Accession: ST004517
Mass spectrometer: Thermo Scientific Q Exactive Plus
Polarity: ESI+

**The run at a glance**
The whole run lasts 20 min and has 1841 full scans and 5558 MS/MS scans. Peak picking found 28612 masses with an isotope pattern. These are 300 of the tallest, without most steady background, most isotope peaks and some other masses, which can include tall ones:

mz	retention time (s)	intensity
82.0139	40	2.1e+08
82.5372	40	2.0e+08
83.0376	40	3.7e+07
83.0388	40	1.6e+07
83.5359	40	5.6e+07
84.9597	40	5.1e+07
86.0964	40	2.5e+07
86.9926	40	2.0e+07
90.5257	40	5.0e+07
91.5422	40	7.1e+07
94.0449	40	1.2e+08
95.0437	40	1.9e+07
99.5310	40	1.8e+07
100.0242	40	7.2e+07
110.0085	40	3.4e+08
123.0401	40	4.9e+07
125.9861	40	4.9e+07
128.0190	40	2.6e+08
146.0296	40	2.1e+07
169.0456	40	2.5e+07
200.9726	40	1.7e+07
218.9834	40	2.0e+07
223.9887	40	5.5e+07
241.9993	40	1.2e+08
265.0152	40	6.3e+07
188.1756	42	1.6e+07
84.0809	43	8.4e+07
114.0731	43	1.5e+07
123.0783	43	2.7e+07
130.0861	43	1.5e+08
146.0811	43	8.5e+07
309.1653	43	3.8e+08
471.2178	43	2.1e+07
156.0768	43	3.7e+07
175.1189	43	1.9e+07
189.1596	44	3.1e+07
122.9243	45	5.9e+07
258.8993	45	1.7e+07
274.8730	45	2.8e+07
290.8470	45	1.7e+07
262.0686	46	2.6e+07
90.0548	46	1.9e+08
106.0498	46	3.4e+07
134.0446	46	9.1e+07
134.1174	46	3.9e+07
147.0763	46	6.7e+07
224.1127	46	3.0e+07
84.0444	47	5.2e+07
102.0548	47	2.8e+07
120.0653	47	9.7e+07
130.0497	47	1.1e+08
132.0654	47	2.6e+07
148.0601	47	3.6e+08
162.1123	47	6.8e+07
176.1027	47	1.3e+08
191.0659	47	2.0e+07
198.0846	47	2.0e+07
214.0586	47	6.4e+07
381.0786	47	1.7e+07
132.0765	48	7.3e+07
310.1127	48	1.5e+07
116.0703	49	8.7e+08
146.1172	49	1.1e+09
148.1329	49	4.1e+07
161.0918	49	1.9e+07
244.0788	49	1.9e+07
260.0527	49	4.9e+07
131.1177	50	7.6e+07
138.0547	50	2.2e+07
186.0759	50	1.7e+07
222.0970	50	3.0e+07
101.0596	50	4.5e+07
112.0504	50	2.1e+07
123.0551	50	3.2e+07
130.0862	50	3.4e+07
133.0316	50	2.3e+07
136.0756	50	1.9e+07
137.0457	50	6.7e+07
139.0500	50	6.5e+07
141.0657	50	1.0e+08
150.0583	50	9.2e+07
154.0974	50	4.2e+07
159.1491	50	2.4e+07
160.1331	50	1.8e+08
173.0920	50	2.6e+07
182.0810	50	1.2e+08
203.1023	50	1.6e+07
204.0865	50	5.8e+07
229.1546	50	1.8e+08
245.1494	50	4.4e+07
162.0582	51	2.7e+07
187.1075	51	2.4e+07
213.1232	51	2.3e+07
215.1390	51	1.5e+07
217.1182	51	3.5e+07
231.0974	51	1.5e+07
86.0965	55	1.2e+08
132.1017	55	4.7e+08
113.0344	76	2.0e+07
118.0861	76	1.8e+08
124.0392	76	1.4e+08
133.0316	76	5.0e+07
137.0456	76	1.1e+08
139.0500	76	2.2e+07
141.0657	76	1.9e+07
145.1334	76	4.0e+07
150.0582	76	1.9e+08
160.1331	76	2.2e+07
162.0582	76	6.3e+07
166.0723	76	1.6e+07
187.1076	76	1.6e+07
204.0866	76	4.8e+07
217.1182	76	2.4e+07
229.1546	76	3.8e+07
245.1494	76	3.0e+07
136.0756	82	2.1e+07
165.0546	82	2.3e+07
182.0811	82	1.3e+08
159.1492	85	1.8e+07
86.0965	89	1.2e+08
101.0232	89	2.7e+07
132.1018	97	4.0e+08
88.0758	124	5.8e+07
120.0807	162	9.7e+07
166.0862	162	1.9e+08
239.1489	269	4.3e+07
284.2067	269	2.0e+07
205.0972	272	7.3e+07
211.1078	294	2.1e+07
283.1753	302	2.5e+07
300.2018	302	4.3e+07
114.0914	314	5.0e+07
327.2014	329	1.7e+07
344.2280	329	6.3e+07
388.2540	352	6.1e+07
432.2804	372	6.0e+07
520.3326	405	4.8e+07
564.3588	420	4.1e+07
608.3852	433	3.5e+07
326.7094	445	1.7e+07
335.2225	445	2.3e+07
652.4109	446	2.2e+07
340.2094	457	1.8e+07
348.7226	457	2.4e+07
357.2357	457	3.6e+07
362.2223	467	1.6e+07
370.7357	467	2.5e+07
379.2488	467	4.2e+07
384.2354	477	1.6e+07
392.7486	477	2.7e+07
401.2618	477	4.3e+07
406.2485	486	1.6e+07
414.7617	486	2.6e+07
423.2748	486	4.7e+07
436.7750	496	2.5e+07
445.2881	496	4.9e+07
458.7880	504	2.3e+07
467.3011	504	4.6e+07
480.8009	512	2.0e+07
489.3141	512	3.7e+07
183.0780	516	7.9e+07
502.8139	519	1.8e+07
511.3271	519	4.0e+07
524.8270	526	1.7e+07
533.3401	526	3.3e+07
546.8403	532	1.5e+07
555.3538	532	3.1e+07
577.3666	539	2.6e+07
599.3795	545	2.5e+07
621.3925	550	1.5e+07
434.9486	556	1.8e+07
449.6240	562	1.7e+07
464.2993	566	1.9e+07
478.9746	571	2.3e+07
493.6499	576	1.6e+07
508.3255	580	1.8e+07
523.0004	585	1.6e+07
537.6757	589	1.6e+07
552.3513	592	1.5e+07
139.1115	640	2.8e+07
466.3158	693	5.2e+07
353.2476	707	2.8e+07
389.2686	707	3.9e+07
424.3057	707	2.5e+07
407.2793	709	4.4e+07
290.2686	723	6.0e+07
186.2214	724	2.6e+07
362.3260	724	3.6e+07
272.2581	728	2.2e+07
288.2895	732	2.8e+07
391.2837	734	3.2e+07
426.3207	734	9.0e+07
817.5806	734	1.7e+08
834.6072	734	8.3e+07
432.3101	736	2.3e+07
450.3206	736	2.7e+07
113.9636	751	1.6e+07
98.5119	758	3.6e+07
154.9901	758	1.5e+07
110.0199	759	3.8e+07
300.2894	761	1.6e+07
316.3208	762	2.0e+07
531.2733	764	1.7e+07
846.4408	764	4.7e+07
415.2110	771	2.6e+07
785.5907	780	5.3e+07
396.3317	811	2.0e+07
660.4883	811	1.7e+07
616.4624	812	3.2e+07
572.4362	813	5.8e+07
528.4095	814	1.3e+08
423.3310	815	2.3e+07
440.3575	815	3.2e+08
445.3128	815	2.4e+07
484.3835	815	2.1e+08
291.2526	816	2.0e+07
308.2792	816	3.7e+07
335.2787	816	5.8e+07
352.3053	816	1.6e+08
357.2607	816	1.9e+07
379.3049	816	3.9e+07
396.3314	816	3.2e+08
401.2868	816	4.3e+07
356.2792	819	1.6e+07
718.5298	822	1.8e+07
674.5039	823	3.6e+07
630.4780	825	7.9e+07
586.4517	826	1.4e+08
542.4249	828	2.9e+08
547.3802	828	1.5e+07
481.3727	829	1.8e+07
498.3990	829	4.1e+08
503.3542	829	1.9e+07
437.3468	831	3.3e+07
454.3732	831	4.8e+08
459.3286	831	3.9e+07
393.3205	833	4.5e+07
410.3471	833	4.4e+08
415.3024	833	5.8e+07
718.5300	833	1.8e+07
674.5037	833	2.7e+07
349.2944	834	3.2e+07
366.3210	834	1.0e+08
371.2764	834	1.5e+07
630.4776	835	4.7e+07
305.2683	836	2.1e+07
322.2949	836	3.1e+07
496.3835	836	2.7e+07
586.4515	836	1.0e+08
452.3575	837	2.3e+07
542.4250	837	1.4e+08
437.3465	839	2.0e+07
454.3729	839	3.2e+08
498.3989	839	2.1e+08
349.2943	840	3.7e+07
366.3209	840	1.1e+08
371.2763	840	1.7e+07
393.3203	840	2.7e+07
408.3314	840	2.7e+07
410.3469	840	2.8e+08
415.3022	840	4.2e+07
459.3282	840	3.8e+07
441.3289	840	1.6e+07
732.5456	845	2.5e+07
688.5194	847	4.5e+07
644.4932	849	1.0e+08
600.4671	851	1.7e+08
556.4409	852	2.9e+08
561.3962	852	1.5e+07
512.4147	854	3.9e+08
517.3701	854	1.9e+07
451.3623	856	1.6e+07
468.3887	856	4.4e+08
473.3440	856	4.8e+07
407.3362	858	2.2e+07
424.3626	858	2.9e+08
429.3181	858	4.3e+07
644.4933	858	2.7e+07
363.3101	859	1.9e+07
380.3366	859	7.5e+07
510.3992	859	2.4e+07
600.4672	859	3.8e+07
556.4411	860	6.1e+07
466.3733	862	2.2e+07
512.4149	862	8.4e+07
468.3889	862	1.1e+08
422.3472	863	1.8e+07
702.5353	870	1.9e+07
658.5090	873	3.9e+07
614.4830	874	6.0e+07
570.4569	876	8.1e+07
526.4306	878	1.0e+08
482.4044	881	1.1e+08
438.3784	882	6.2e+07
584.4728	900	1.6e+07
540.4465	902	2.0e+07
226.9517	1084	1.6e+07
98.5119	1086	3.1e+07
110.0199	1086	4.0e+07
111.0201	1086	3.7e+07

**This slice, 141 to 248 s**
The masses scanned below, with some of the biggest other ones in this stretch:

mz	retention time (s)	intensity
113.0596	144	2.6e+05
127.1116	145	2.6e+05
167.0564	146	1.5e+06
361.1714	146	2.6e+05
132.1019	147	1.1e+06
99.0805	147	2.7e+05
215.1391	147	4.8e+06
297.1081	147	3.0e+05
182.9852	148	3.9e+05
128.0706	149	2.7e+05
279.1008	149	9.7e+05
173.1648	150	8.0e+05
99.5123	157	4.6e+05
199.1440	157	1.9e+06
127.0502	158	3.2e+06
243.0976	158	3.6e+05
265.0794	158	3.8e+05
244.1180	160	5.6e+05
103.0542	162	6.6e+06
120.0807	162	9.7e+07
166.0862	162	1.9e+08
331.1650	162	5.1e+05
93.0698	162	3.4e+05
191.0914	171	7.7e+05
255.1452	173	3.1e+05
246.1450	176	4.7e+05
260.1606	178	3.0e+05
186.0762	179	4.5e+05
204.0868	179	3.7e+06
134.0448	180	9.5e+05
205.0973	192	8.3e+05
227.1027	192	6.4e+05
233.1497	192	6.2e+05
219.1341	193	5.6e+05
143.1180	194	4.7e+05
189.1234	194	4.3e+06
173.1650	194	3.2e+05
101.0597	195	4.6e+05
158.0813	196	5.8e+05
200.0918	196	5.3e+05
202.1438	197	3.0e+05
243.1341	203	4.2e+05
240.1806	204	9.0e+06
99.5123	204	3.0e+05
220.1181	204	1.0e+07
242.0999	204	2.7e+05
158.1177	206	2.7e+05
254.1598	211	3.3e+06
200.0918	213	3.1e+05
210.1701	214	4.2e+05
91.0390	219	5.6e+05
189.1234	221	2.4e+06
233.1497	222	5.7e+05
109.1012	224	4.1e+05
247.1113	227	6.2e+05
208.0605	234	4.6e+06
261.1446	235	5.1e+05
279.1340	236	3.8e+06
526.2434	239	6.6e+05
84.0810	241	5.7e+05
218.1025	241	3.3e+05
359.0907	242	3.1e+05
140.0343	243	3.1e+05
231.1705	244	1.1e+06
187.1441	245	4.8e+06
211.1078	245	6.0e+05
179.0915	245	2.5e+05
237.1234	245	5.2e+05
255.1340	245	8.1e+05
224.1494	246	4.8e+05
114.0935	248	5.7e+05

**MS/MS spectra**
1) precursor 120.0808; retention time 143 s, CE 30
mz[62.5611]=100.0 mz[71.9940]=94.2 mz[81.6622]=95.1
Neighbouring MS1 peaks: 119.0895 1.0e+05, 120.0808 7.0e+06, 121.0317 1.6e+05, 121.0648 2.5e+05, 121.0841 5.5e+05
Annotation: Best ion formula, uncertain: C8H10N+. Possibly formed in the source. Some main peaks are unassigned, so the spectrum may be mixed.

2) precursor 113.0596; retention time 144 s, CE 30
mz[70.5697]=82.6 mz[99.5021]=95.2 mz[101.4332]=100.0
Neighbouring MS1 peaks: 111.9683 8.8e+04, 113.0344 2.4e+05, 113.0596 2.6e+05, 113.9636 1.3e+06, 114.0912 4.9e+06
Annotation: Best ion formula, uncertain: C6H9O2+. A better scan would help confirm this. Some main peaks are unassigned, so the spectrum may be mixed. The spectrum may be mixed.

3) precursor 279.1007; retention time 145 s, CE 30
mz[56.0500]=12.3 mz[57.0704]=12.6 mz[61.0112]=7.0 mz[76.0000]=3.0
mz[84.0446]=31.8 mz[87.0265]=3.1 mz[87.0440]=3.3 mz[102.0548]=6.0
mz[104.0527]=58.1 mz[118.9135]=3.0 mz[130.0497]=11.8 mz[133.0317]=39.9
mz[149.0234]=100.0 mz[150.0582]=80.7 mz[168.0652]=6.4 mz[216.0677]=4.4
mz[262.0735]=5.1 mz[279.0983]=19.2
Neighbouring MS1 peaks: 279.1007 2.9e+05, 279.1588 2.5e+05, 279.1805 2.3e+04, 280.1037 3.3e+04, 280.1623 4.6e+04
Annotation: [M+H]+ of C10H18N2O5S, probably gamma-Glutamylmethionine, CSCCC(NC(=O)CCC(N)C(=O)O)C(=O)O. Estimated probability 0.81. Class: Carboxylic acids and derivatives. The spectrum may be mixed.
Fragment ions: 56.0500: C3H6N+; 57.0704: C4H9+; 61.0112: C2H5S+; 84.0446: C4H6NO+ (C6H13NO4S lost); 102.0548: C4H8NO2+ (C6H11NO3S lost); 104.0527: C4H10NS+ (C6H9NO5 lost); 130.0497: C5H8NO3+ (C5H11NO2S lost); 133.0317: C5H9O2S+ (C5H10N2O3 lost); 149.0234: C8H5O3+; 150.0582: C5H12NO2S+ (C5H7NO3 lost); 168.0652: C8H10NO3+; 262.0735: C10H16NO5S+ (NH3 lost); 279.0983: C10H19N2O5S+ precursor
Possible structures for C10H18N2O5S [M+H]+ (probability): gamma-Glutamylmethionine, CSCCC(NC(=O)CCC(N)C(=O)O)C(=O)O: 0.81; not listed: 0.19

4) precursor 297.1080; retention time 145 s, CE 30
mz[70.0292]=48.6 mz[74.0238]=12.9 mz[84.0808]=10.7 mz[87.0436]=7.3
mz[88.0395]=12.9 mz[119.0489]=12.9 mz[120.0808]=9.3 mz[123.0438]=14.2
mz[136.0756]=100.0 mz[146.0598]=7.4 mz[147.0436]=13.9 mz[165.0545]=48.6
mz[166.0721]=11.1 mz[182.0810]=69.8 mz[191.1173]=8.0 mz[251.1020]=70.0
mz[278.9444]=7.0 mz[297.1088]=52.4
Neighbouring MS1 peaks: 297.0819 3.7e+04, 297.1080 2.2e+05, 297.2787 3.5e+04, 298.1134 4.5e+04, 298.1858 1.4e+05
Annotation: [M+H]+ of C13H16N2O6; best candidate, uncertain: NC(CC(=O)NC(Cc1ccc(O)cc1)C(=O)O)C(=O)O. Estimated probability 0.61.
Fragment ions: 70.0292: C3H4NO+; 74.0238: C2H4NO2+; 84.0808: C5H10N+; 87.0436: C4H7O2+; 88.0395: C3H6NO2+; 119.0489: C8H7O+ (C5H10N2O5 lost); 120.0808: C8H10N+ (C5H7NO6 lost); 123.0438: C7H7O2+ (C6H10N2O4 lost); 136.0756: C8H10NO+ (C5H7NO5 lost); 146.0598: C9H8NO+ (C4H9NO5 lost); 147.0436: C9H7O2+ (C4H10N2O4 lost); 165.0545: C9H9O3+ (C4H8N2O3 lost); 182.0810: C9H12NO3+ (C4H5NO3 lost); 191.1173: C11H15N2O+ (C2H2O5 lost); 251.1020: C12H15N2O4+ (CH2O2 lost); 297.1088: C13H17N2O6+ precursor
Possible structures for C13H16N2O6 [M+H]+ (probability): NC(CC(=O)NC(Cc1ccc(O)cc1)C(=O)O)C(=O)O: 0.61; Aspartyltyrosine, NC(CC(=O)O)C(=O)NC(Cc1ccc(O)cc1)C(=O)O: 0.09; not listed: 0.30

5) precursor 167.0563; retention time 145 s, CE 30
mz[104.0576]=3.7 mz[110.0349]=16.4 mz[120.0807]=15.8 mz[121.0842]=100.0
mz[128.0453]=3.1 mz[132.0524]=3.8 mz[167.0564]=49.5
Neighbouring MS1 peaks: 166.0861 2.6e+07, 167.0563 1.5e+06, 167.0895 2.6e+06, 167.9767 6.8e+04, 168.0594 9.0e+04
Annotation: The ion is C6H7N4O2+. A better scan would help confirm this. Some main peaks are unassigned, so the spectrum may be mixed. The spectrum may be mixed.

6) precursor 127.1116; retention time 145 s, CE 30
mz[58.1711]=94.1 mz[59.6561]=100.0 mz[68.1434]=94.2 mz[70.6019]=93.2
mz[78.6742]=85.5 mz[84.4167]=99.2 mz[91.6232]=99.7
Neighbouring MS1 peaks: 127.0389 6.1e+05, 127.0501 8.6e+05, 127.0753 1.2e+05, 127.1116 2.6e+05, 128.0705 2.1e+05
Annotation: Best ion formula, uncertain: C8H15O+. A better scan would help confirm this. Some main peaks are unassigned, so the spectrum may be mixed. The spectrum may be mixed.

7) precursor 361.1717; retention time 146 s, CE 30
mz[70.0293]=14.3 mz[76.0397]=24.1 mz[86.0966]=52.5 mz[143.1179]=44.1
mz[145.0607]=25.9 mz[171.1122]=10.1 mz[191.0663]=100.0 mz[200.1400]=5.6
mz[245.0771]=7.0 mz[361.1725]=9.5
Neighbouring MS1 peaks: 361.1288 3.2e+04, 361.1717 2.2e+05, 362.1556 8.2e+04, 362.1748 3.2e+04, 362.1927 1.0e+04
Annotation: Best ion formula, uncertain: C14H25N4O7+. Estimated probability 0.85.
Fragment ions: 70.0293: C3H4NO+; 76.0397: C2H6NO2+; 86.0966: C5H12N+; 143.1179: C7H15N2O+; 145.0607: C5H9N2O3+; 171.1122: C8H15N2O2+ (C6H10N2O5 lost); 191.0663: C6H11N2O5+ (C8H14N2O2 lost); 200.1400: C9H18N3O2+ (C5H7NO5 lost); 245.0771: C9H13N2O6+ (C5H12N2O lost); 361.1725: C14H25N4O7+ precursor
Possible structures for C14H24N4O7 [M+H]+ (probability): CCC(C)C(NC(=O)CN)C(=O)NC(CC(=O)O)C(=O)NCC(=O)O (in silico): 0.06; CC(C)CC(NC(=O)CN)C(=O)NC(CC(=O)O)C(=O)NCC(=O)O (in silico): 0.04; CCCC(NC(=O)C(C)N)C(=O)NC(CC(=O)O)C(=O)NCC(=O)O (in silico): 0.03; not listed: 0.87

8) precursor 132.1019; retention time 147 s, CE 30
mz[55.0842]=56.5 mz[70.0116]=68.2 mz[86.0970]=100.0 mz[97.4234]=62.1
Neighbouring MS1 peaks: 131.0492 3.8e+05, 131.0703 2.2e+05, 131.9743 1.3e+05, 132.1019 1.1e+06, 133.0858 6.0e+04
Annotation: Ion C6H14NO2+, likely [M+H]+ of C6H13NO2; structure open. Some main peaks are unassigned, so the spectrum may be mixed.

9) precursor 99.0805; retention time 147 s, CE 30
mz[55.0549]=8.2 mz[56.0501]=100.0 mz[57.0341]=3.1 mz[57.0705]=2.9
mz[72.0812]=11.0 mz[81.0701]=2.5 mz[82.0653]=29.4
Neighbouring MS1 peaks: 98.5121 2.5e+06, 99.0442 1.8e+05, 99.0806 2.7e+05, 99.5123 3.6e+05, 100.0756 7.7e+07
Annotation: Fragments with one fitting formula: 56.0501 C3H6N+, 55.0549 C4H7+. The spectrum may be mixed.

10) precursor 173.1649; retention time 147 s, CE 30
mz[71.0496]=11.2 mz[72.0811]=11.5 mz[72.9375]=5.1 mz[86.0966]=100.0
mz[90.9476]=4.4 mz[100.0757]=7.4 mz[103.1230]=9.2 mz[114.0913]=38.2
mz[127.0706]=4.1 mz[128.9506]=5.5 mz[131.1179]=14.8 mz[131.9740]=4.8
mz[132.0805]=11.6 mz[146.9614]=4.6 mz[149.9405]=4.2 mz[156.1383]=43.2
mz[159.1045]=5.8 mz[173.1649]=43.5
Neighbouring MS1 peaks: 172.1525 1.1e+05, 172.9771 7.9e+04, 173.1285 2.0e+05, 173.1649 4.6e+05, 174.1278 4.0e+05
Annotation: Ion C9H21N2O+, likely [M+H]+ of C9H20N2O; structure open. Estimated probability 0.96. Class: Carboximidic acids and derivatives.
Fragment ions: 71.0496: C4H7O+ (C5H14N2 lost); 72.0811: C4H10N+ (C5H11NO lost); 86.0966: C5H12N+ (C4H9NO lost); 100.0757: C5H10NO+ (C4H11N lost); 103.1230: C5H15N2+ (C4H6O lost); 114.0913: C6H12NO+ (C3H9N lost); 131.1179: C6H15N2O+ (C3H6 lost); 156.1383: C9H18NO+ (NH3 lost); 173.1649: C9H21N2O+ precursor
Possible structures for C9H20N2O [M+H]+ (probability): N-(5-aminopentyl)butanamide, CCCC(=O)NCCCCCN (in silico): 0.10; N-(5-aminopentyl)-2-methylpropanamide, CC(C)C(=O)NCCCCCN: 0.09; not listed: 0.81

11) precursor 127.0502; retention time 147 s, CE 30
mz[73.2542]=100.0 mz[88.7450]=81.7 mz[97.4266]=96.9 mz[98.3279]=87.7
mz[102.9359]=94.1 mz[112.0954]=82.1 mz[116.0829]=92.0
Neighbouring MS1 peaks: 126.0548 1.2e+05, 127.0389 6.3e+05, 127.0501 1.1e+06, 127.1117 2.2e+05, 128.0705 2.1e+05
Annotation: Best ion formula, uncertain: C5H7N2O2+. Some main peaks are unassigned, so the spectrum may be mixed.

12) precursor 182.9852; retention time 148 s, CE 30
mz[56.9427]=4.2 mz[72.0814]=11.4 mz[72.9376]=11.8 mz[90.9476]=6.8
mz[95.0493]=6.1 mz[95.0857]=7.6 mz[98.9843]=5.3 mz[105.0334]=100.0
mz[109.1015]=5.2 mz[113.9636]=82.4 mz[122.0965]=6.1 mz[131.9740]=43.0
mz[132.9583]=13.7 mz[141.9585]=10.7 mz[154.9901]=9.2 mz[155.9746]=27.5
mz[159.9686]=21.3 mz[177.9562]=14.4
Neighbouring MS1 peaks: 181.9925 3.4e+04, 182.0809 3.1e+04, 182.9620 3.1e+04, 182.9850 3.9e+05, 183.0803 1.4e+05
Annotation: Reads as inorganic or metal-containing ion. Estimated probability 0.80.

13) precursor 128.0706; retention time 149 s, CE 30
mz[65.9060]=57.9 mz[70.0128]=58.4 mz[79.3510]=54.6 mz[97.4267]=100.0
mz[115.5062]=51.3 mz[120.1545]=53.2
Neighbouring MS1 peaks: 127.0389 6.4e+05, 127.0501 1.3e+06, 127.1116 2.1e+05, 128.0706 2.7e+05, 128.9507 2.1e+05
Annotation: Best ion formula, uncertain: C6H10NO2+. Some main peaks are unassigned, so the spectrum may be mixed.

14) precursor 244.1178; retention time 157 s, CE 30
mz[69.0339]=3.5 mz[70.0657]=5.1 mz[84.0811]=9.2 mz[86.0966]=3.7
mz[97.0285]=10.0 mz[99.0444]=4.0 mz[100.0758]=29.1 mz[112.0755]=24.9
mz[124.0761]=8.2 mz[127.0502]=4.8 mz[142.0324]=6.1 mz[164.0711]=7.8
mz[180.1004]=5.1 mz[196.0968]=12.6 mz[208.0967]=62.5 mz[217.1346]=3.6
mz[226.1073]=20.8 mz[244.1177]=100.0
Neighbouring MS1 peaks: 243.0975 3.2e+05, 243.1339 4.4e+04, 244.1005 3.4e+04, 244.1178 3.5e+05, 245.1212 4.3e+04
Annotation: The ion is C11H18NO5+. Estimated probability 0.99. Class: Organooxygen compounds.
Fragment ions: 69.0339: C4H5O+ (C7H13NO4 lost); 70.0657: C4H8N+ (C7H10O5 lost); 84.0811: C5H10N+ (C6H8O5 lost); 86.0966: C5H12N+ (C6H6O5 lost); 97.0285: C5H5O2+ (C6H13NO3 lost); 99.0444: C5H7O2+ (C6H11NO3 lost); 100.0758: C5H10NO+ (C6H8O4 lost); 112.0755: C6H10NO+ (C5H8O4 lost); 124.0761: C7H10NO+ (C4H8O4 lost); 164.0711: C9H10NO2+; 196.0968: C10H14NO3+ (CH4O2 lost); 208.0967: C11H14NO3+ (2 H2O lost); 226.1073: C11H16NO4+ (H2O lost); 244.1177: C11H18NO5+ precursor
Possible structures for C11H19NO6 [M+H-H2O]+ (probability): O=C1CCCCN1CC1(O)OC(CO)C(O)C1O (in silico): 0.09; O=C1CCCCN1CC1(O)OCC(O)C(O)C1O (in silico): 0.04; not listed: 0.87

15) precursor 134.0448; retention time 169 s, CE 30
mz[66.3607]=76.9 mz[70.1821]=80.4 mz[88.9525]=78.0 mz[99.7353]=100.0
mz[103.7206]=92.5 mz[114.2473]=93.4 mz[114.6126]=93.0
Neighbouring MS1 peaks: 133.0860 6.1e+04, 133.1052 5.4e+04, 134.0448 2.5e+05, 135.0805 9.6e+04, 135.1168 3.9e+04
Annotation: The ion is C4H8NO4+. Possibly formed in the source. Some main peaks are unassigned, so the spectrum may be mixed.

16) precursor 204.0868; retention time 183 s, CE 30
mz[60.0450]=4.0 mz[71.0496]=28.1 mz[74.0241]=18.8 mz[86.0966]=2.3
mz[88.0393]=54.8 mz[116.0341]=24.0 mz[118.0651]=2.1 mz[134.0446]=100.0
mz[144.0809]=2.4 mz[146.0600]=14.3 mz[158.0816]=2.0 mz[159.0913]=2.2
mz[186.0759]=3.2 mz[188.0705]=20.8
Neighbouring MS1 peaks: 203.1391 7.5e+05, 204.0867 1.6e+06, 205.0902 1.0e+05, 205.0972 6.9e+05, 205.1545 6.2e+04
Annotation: [M+H]+ of C8H13NO5, probably 2-(butanoylamino)butanedioic acid, CCCC(=O)NC(CC(=O)O)C(=O)O. Estimated probability 0.74. Class: Carboxylic acids and derivatives.
Fragment ions: 71.0496: C4H7O+ (C4H7NO4 lost); 74.0241: C2H4NO2+ (C6H10O3 lost); 88.0393: C3H6NO2+ (C5H8O3 lost); 116.0341: C4H6NO3+ (C4H8O2 lost); 134.0446: C4H8NO4+ (C4H6O lost)
Possible structures for C8H13NO5 [M+H]+ (probability): 2-(butanoylamino)butanedioic acid, CCCC(=O)NC(CC(=O)O)C(=O)O: 0.74; not listed: 0.26

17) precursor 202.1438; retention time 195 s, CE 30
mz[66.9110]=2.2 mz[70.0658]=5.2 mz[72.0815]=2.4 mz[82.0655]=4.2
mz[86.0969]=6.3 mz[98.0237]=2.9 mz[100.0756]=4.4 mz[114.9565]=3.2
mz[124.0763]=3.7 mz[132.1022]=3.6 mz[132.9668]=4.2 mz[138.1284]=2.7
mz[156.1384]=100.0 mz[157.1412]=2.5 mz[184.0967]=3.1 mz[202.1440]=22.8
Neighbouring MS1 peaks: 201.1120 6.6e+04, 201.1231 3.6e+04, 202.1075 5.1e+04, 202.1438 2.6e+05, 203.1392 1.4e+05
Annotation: Ion C10H20NO3+, likely [M+H]+ of C10H19NO3; structure open. Estimated probability 0.97. Class: Carboxylic acids and derivatives.
Fragment ions: 70.0658: C4H8N+ (C6H12O3 lost); 82.0655: C5H8N+ (C5H12O3 lost); 86.0969: C5H12N+ (C5H8O3 lost); 100.0756: C5H10NO+ (C5H10O2 lost); 156.1384: C9H18NO+ (CH2O2 lost); 202.1440: C10H20NO3+ precursor
Possible structures for C10H19NO3 [M+H]+ (probability): CC(=O)C(C)NC(CC(C)C)C(=O)O (in silico): 0.08; CCC(C)C(NC(C)C(C)=O)C(=O)O (in silico): 0.07; not listed: 0.85

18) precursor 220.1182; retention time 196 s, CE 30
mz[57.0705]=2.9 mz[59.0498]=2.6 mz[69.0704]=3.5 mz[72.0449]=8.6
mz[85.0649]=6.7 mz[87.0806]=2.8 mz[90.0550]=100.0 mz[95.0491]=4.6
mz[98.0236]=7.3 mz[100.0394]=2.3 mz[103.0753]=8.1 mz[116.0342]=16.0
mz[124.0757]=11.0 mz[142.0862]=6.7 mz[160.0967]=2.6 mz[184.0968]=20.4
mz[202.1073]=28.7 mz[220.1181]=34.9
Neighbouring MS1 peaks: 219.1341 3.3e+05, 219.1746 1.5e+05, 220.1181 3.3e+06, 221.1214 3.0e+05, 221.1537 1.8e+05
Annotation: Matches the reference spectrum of pantothenic acid. Formula C9H17NO5, ion [M+H]+, structure CC(C)(CO)C(O)C(=O)NCCC(=O)O. Class: Organic oxygen compounds / Organooxygen compounds.
Fragment ions: 57.0705: C4H9+ (C5H9NO5 lost); 59.0498: C3H7O+ (C6H11NO4 lost); 69.0704: C5H9+ (C4H9NO5 lost); 72.0449: C3H6NO+ (C6H12O4 lost); 85.0649: C5H9O+ (C4H9NO4 lost); 87.0806: C5H11O+ (C4H7NO4 lost); 90.0550: C3H8NO2+ (C6H10O3 lost); 95.0491: C6H7O+; 98.0236: C4H4NO2+; 100.0394: C4H6NO2+ (C5H12O3 lost); 103.0753: C5H11O2+ (C4H7NO3 lost); 116.0342: C4H6NO3+ (C5H12O2 lost); 124.0757: C7H10NO+; 142.0862: C7H12NO2+ (C2H6O3 lost); 160.0967: C7H14NO3+ (C2H4O2 lost); 184.0968: C9H14NO3+ (2 H2O lost); 202.1073: C9H16NO4+ (H2O lost); 220.1181: C9H18NO5+ precursor

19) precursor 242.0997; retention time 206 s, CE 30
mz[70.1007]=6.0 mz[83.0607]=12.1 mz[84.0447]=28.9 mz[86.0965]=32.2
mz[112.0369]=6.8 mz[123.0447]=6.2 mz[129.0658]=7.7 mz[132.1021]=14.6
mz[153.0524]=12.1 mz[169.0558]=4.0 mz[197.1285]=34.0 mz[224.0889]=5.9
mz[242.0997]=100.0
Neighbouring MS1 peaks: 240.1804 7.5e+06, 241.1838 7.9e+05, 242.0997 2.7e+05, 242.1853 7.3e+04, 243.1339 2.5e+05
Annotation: Appears at about the same time as scan 18, and the two masses fit one molecule, C9H17NO5, as [M+H]+ there and [M+Na]+ here. So this ion is probably C9H17NNaO5+.
Fragment ions: 84.0447: C4H6NO+ (C5H11NaO4 lost); 86.0965: C5H12N+ (C4H5NaO5 lost); 112.0369: C3H7NNaO2+ (C6H10O3 lost); 123.0447: C7H7O2+; 132.1021: C6H14NO2+ (C3H3NaO3 lost); 153.0524: C6H10NaO3+ (C3H7NO2 lost); 224.0889: C9H15NNaO4+ (H2O lost); 242.0997: C9H17NNaO5+ precursor

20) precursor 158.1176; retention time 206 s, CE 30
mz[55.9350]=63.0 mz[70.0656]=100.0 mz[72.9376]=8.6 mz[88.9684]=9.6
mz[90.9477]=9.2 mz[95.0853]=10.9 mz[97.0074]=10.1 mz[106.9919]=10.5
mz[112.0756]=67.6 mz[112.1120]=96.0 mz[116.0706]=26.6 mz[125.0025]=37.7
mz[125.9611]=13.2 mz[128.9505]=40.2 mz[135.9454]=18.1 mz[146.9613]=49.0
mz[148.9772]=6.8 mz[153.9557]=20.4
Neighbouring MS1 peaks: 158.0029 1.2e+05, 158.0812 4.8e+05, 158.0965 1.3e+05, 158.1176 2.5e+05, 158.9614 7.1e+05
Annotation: The ion is C8H16NO2+. Estimated probability 0.98.
Fragment ions: 70.0656: C4H8N+ (C4H8O2 lost); 95.0853: C7H11+ (CH5NO2 lost); 112.0756: C6H10NO+ (C2H6O lost); 112.1120: C7H14N+ (CH2O2 lost); 116.0706: C5H10NO2+ (C3H6 lost)

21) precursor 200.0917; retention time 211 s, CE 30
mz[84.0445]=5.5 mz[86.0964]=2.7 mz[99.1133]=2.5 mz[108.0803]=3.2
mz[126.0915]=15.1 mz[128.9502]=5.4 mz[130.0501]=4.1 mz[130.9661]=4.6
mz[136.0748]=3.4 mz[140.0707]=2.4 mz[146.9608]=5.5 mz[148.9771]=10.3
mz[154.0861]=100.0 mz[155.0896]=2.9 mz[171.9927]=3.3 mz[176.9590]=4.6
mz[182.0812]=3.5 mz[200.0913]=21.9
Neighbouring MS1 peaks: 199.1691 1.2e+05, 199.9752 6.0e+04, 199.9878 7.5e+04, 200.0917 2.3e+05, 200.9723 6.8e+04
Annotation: The ion is C9H14NO4+. Estimated probability 1.00. Class: Carboxylic acids and derivatives.
Fragment ions: 84.0445: C4H6NO+ (C5H8O3 lost); 126.0915: C7H12NO+ (C2H2O3 lost); 130.0501: C5H8NO3+ (C4H6O lost); 154.0861: C8H12NO2+ (CH2O2 lost); 200.0913: C9H14NO4+ precursor

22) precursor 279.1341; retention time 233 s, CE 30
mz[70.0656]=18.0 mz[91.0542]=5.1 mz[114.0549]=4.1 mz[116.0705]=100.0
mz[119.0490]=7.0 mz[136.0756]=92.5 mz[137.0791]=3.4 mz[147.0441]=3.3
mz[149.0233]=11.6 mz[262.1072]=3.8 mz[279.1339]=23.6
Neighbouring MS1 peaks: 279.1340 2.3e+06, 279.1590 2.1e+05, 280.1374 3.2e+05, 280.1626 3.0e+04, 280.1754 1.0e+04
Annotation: [M+H]+, C14H18N2O4, NC(Cc1ccc(O)cc1)C(=O)N1CCCC1C(=O)O, tyrosyl-proline [level 2] Stereochemistry is not determined. Belongs to Organic acids and derivatives > Carboxylic acids and derivatives.
Fragment ions: 70.0656: C4H8N+ pyrrolinium (proline/pyrrolidine immonium); 91.0542: C7H7+ benzyl/tropylium; 114.0549: C5H8NO2+ (C9H11NO2 lost); 116.0705: C5H10NO2+ (C9H9NO2 lost); 119.0490: C8H7O+ (C6H12N2O3 lost); 136.0756: C8H10NO+ tyrosine immonium; 147.0441: C9H7O2+ (C5H12N2O2 lost); 149.0233: C8H5O3+ (C6H14N2O lost); 262.1072: C14H16NO4+ (NH3 lost); 279.1339: C14H19N2O4+ precursor

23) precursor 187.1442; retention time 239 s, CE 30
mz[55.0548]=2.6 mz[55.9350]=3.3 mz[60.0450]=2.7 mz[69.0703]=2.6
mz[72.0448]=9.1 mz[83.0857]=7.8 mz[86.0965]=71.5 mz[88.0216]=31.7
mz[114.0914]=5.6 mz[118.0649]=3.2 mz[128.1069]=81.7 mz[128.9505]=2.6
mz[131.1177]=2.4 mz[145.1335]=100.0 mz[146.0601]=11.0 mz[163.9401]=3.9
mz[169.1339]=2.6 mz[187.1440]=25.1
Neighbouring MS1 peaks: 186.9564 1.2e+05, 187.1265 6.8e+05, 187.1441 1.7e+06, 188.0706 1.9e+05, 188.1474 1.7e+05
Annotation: [M+H]+, C9H18N2O2, CC(=O)NCCCCCNC(C)=O, N-(5-acetamidopentyl)acetamide [level 2].
Fragment ions: 60.0450: C2H6NO+ (C7H13NO lost); 69.0703: C5H9+ (C4H10N2O2 lost); 72.0448: C3H6NO+ (C6H13NO lost); 86.0965: C5H12N+ (C4H7NO2 lost); 114.0914: C6H12NO+ (C3H7NO lost); 128.1069: C7H14NO+ (C2H5NO lost); 131.1177: C6H15N2O+ (C3H4O lost); 145.1335: C7H17N2O+ (C2H2O lost); 169.1339: C9H17N2O+ (H2O lost); 187.1440: C9H19N2O2+ precursor

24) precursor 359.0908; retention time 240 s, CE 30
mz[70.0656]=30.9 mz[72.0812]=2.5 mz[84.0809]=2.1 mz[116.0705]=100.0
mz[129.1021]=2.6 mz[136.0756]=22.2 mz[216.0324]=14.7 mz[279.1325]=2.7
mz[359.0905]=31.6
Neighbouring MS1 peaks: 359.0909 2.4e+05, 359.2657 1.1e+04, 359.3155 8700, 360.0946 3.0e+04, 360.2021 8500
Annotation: Ion C14H19N2O7S+, likely [M+H]+ of C14H18N2O7S; structure open. Estimated probability 1.00. Class: Carboxylic acids and derivatives.
Fragment ions: 70.0656: C4H8N+; 116.0705: C5H10NO2+; 136.0756: C8H10NO+; 216.0324: C8H10NO4S+ (C6H9NO3 lost); 359.0905: C14H19N2O7S+ precursor
Possible structures for C14H18N2O7S [M+H]+ (probability): NC(Cc1ccc(OS(=O)(=O)O)cc1)C(=O)N1CCCC1C(=O)O (in silico): 0.21; not listed: 0.79

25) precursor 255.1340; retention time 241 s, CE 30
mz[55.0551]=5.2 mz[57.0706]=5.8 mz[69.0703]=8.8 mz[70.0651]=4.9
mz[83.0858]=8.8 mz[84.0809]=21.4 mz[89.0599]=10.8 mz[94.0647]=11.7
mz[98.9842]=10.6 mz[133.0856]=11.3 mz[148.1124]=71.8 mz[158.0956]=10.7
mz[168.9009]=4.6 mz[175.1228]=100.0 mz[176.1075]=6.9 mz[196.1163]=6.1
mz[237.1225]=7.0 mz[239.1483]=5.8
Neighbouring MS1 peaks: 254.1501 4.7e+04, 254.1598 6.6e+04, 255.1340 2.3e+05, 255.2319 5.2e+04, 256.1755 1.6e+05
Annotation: [M+H]+ of C12H18N2O4; best candidate, uncertain: pyrraline, NC(CCCCn1c(C=O)ccc1CO)C(=O)O. Estimated probability 0.53. Class: Carboxylic acids and derivatives.
Fragment ions: 55.0551: C4H7+; 57.0706: C4H9+ (C8H10N2O4 lost); 69.0703: C5H9+ (C7H10N2O4 lost); 70.0651: C4H8N+ (C8H11NO4 lost); 83.0858: C6H11+ (C6H8N2O4 lost); 84.0809: C5H10N+ (C7H9NO4 lost); 89.0599: C4H9O2+ (C8H10N2O2 lost); 94.0647: C6H8N+ (C6H11NO4 lost); 148.1124: C10H14N+ (C2H5NO4 lost); 158.0956: C11H12N+; 175.1228: C11H15N2+ (CH4O4 lost); 176.1075: C11H14NO+ (CH5NO3 lost); 237.1225: C12H17N2O3+ (H2O lost)
Possible structures for C12H18N2O4 [M+H]+ (probability): pyrraline, NC(CCCCn1c(C=O)ccc1CO)C(=O)O: 0.53; not listed: 0.47

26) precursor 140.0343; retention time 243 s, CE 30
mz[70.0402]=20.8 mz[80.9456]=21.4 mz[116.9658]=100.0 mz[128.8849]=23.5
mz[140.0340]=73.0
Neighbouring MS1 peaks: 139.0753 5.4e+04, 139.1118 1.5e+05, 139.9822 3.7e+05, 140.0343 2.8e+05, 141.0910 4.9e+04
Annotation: Best ion formula, uncertain: C6H6NO3+. Some main peaks are unassigned, so the spectrum may be mixed. The spectrum may be mixed.

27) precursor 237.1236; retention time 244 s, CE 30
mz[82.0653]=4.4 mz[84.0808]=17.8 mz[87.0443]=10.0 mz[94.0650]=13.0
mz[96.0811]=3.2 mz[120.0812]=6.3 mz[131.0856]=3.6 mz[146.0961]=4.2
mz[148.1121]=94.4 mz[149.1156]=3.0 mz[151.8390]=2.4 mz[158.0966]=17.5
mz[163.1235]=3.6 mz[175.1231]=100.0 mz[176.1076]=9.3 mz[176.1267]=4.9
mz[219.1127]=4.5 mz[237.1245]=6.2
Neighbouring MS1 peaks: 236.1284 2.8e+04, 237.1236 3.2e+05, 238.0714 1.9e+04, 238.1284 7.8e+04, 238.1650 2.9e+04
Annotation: Elutes with scan 25, and the two masses fit one molecule, C12H18N2O4, as [M+H]+ there and [M+H-H2O]+ here. So this ion is probably C12H17N2O3+.
Fragment ions: 82.0653: C5H8N+ (C7H9NO3 lost); 84.0808: C5H10N+ (C7H7NO3 lost); 87.0443: C4H7O2+ (C8H10N2O lost); 94.0650: C6H8N+ (C6H9NO3 lost); 120.0812: C8H10N+ (C4H7NO3 lost); 146.0961: C10H12N+ (C2H5NO3 lost); 148.1121: C10H14N+ (C2H3NO3 lost); 158.0966: C11H12N+ (CH5NO3 lost); 175.1231: C11H15N2+ (CH2O3 lost); 176.1076: C11H14NO+ (CH3NO2 lost); 219.1127: C12H15N2O2+ (H2O lost); 237.1245: C12H17N2O3+ precursor
Possible structures for C12H18N2O4 [M+H-H2O]+ (probability): pyrraline, NC(CCCCn1c(C=O)ccc1CO)C(=O)O: 0.25; not listed: 0.75

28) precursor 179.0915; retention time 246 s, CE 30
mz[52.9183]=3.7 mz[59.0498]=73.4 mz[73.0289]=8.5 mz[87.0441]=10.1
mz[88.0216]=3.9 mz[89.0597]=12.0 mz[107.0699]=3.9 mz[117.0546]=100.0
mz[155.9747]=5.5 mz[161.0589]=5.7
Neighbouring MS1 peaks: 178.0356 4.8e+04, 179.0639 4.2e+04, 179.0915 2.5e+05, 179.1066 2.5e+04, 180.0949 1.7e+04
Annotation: The ion is C7H15O5+. Estimated probability 1.00.
Fragment ions: 59.0498: C3H7O+ (C4H8O4 lost); 73.0289: C3H5O2+ (C4H10O3 lost); 87.0441: C4H7O2+ (C3H8O3 lost); 89.0597: C4H9O2+ (C3H6O3 lost); 117.0546: C5H9O3+ (C2H6O2 lost)

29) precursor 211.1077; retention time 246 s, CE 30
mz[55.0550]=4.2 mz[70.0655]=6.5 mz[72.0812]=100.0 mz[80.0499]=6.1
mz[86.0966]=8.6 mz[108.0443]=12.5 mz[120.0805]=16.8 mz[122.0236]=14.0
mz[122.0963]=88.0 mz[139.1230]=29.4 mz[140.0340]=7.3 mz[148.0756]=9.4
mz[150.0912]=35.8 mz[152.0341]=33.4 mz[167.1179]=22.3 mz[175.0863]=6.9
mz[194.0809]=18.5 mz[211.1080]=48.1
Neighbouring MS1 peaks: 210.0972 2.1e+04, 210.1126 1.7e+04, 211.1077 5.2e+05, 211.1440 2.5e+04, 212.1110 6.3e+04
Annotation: Ion C10H15N2O3+, likely [M+H]+ of C10H14N2O3; structure open. Estimated probability 0.91.
Fragment ions: 55.0550: C4H7+ (C6H8N2O3 lost); 70.0655: C4H8N+ (C6H7NO3 lost); 72.0812: C4H10N+ (C6H5NO3 lost); 80.0499: C5H6N+ (C5H9NO3 lost); 86.0966: C5H12N+ (C5H3NO3 lost); 108.0443: C6H6NO+ (C4H9NO2 lost); 120.0805: C8H10N+ (C2H5NO3 lost); 122.0236: C6H4NO2+ (C4H11NO lost); 122.0963: C8H12N+ (C2H3NO3 lost); 139.1230: C8H15N2+ (C2O3 lost); 140.0340: C6H6NO3+ (C4H9N lost); 148.0756: C9H10NO+ (CH5NO2 lost); 150.0912: C9H12NO+ (CH3NO2 lost); 152.0341: C7H6NO3+ (C3H9N lost); 167.1179: C9H15N2O+ (CO2 lost); 175.0863: C10H11N2O+ (2 H2O lost); 194.0809: C10H12NO3+ (NH3 lost); 211.1080: C10H15N2O3+ precursor
Possible structures for C10H14N2O3 [M+H]+ (probability): NCCCCn1c(C=O)ccc1C(=O)O (in silico): 0.12; not listed: 0.88

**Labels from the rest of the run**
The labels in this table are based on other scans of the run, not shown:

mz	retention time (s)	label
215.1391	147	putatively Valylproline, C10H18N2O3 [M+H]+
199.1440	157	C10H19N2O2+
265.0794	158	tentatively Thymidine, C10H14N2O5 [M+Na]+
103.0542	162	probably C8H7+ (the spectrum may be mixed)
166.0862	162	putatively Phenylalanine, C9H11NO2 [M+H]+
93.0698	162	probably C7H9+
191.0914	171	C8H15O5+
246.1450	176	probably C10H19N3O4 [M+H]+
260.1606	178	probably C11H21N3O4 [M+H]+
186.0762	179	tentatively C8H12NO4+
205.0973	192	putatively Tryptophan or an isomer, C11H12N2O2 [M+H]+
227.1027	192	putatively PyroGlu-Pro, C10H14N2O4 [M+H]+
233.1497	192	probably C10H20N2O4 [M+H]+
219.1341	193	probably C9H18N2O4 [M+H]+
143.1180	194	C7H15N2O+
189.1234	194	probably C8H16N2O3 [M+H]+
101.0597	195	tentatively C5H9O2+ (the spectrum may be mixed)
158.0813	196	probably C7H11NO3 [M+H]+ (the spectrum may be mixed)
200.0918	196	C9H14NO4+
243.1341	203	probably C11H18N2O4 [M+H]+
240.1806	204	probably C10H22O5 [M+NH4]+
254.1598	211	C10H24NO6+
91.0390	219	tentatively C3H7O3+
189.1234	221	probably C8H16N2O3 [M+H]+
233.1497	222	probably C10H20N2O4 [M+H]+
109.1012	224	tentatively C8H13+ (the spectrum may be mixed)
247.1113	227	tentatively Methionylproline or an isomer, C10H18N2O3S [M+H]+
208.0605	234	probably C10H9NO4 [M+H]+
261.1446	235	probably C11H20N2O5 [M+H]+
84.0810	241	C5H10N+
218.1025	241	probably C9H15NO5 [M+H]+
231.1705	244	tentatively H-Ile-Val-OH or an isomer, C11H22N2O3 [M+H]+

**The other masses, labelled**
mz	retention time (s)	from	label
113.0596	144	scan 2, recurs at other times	tentatively C6H9O2+ (the spectrum may be mixed) (perhaps background, or a peak's tail)
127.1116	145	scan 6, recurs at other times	tentatively C8H15O+ (the spectrum may be mixed) (perhaps background, or a peak's tail)
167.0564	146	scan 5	probably C6H7N4O2+ (the spectrum may be mixed)
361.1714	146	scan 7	tentatively C14H25N4O7+
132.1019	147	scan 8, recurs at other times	probably C6H13NO2 [M+H]+ (the spectrum may be mixed) (perhaps background, or a peak's tail)
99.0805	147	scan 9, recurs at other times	not assigned (perhaps background, or a peak's tail)
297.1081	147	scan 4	tentatively NC(CC(=O)NC(Cc1ccc(O)cc1)C(=O)O)C(=O)O, C13H16N2O6 [M+H]+
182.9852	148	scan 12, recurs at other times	probably an inorganic or metal-containing ion (perhaps background, or a peak's tail)
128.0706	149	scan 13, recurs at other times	tentatively C6H10NO2+ (the spectrum may be mixed) (perhaps background, or a peak's tail)
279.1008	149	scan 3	likely gamma-Glutamylmethionine, C10H18N2O5S [M+H]+ (the spectrum may be mixed)
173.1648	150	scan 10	probably C9H20N2O [M+H]+
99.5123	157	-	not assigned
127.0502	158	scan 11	tentatively C5H7N2O2+ (the spectrum may be mixed)
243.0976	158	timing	probably [M+H]+ of the molecule that gives 265.0794 (tentatively Thymidine)
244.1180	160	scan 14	C11H18NO5+
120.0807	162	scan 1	tentatively C8H10N+ (the spectrum may be mixed)
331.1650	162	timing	probably [2M+H]+ of the molecule that gives 166.0862 (putatively Phenylalanine)
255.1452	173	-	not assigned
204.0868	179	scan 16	likely 2-(butanoylamino)butanedioic acid, C8H13NO5 [M+H]+
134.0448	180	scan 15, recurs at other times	probably C4H8NO4+ (the spectrum may be mixed) (perhaps background, or a peak's tail)
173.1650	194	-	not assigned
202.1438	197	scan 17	probably C10H19NO3 [M+H]+
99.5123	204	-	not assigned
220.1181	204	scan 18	putatively pantothenic acid, C9H17NO5 [M+H]+
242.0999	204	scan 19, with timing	probably [M+Na]+ of the molecule that gives 220.1181 (putatively pantothenic acid)
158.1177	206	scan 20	C8H16NO2+
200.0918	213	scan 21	C9H14NO4+
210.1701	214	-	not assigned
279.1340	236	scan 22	putatively tyrosyl-proline, C14H18N2O4 [M+H]+
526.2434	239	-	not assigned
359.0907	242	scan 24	probably C14H18N2O7S [M+H]+
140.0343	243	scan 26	tentatively C6H6NO3+ (the spectrum may be mixed)
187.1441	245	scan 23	putatively N-(5-acetamidopentyl)acetamide, C9H18N2O2 [M+H]+
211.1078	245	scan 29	probably C10H14N2O3 [M+H]+
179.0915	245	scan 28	C7H15O5+
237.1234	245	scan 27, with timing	probably [M+H-H2O]+ of the molecule that gives 255.1340 (tentatively pyrraline)
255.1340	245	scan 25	tentatively pyrraline, C12H18N2O4 [M+H]+
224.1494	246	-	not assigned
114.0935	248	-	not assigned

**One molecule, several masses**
- At 158 s, 2 masses probably come from one molecule, tentatively Thymidine (C10H14N2O5): 265.0794 [M+Na]+ and 243.0976 [M+H]+.
- At 162 s, 2 masses probably come from one molecule, putatively Phenylalanine (C9H11NO2): 166.0862 [M+H]+ and 331.1650 [2M+H]+.
- At 204 s, 2 masses probably come from one molecule, putatively pantothenic acid (C9H17NO5): 220.1181 [M+H]+ and 242.0999 [M+Na]+.
- At 245 s, 2 masses probably come from one molecule, tentatively pyrraline (C12H18N2O4): 255.1340 [M+H]+ and 237.1234 [M+H-H2O]+.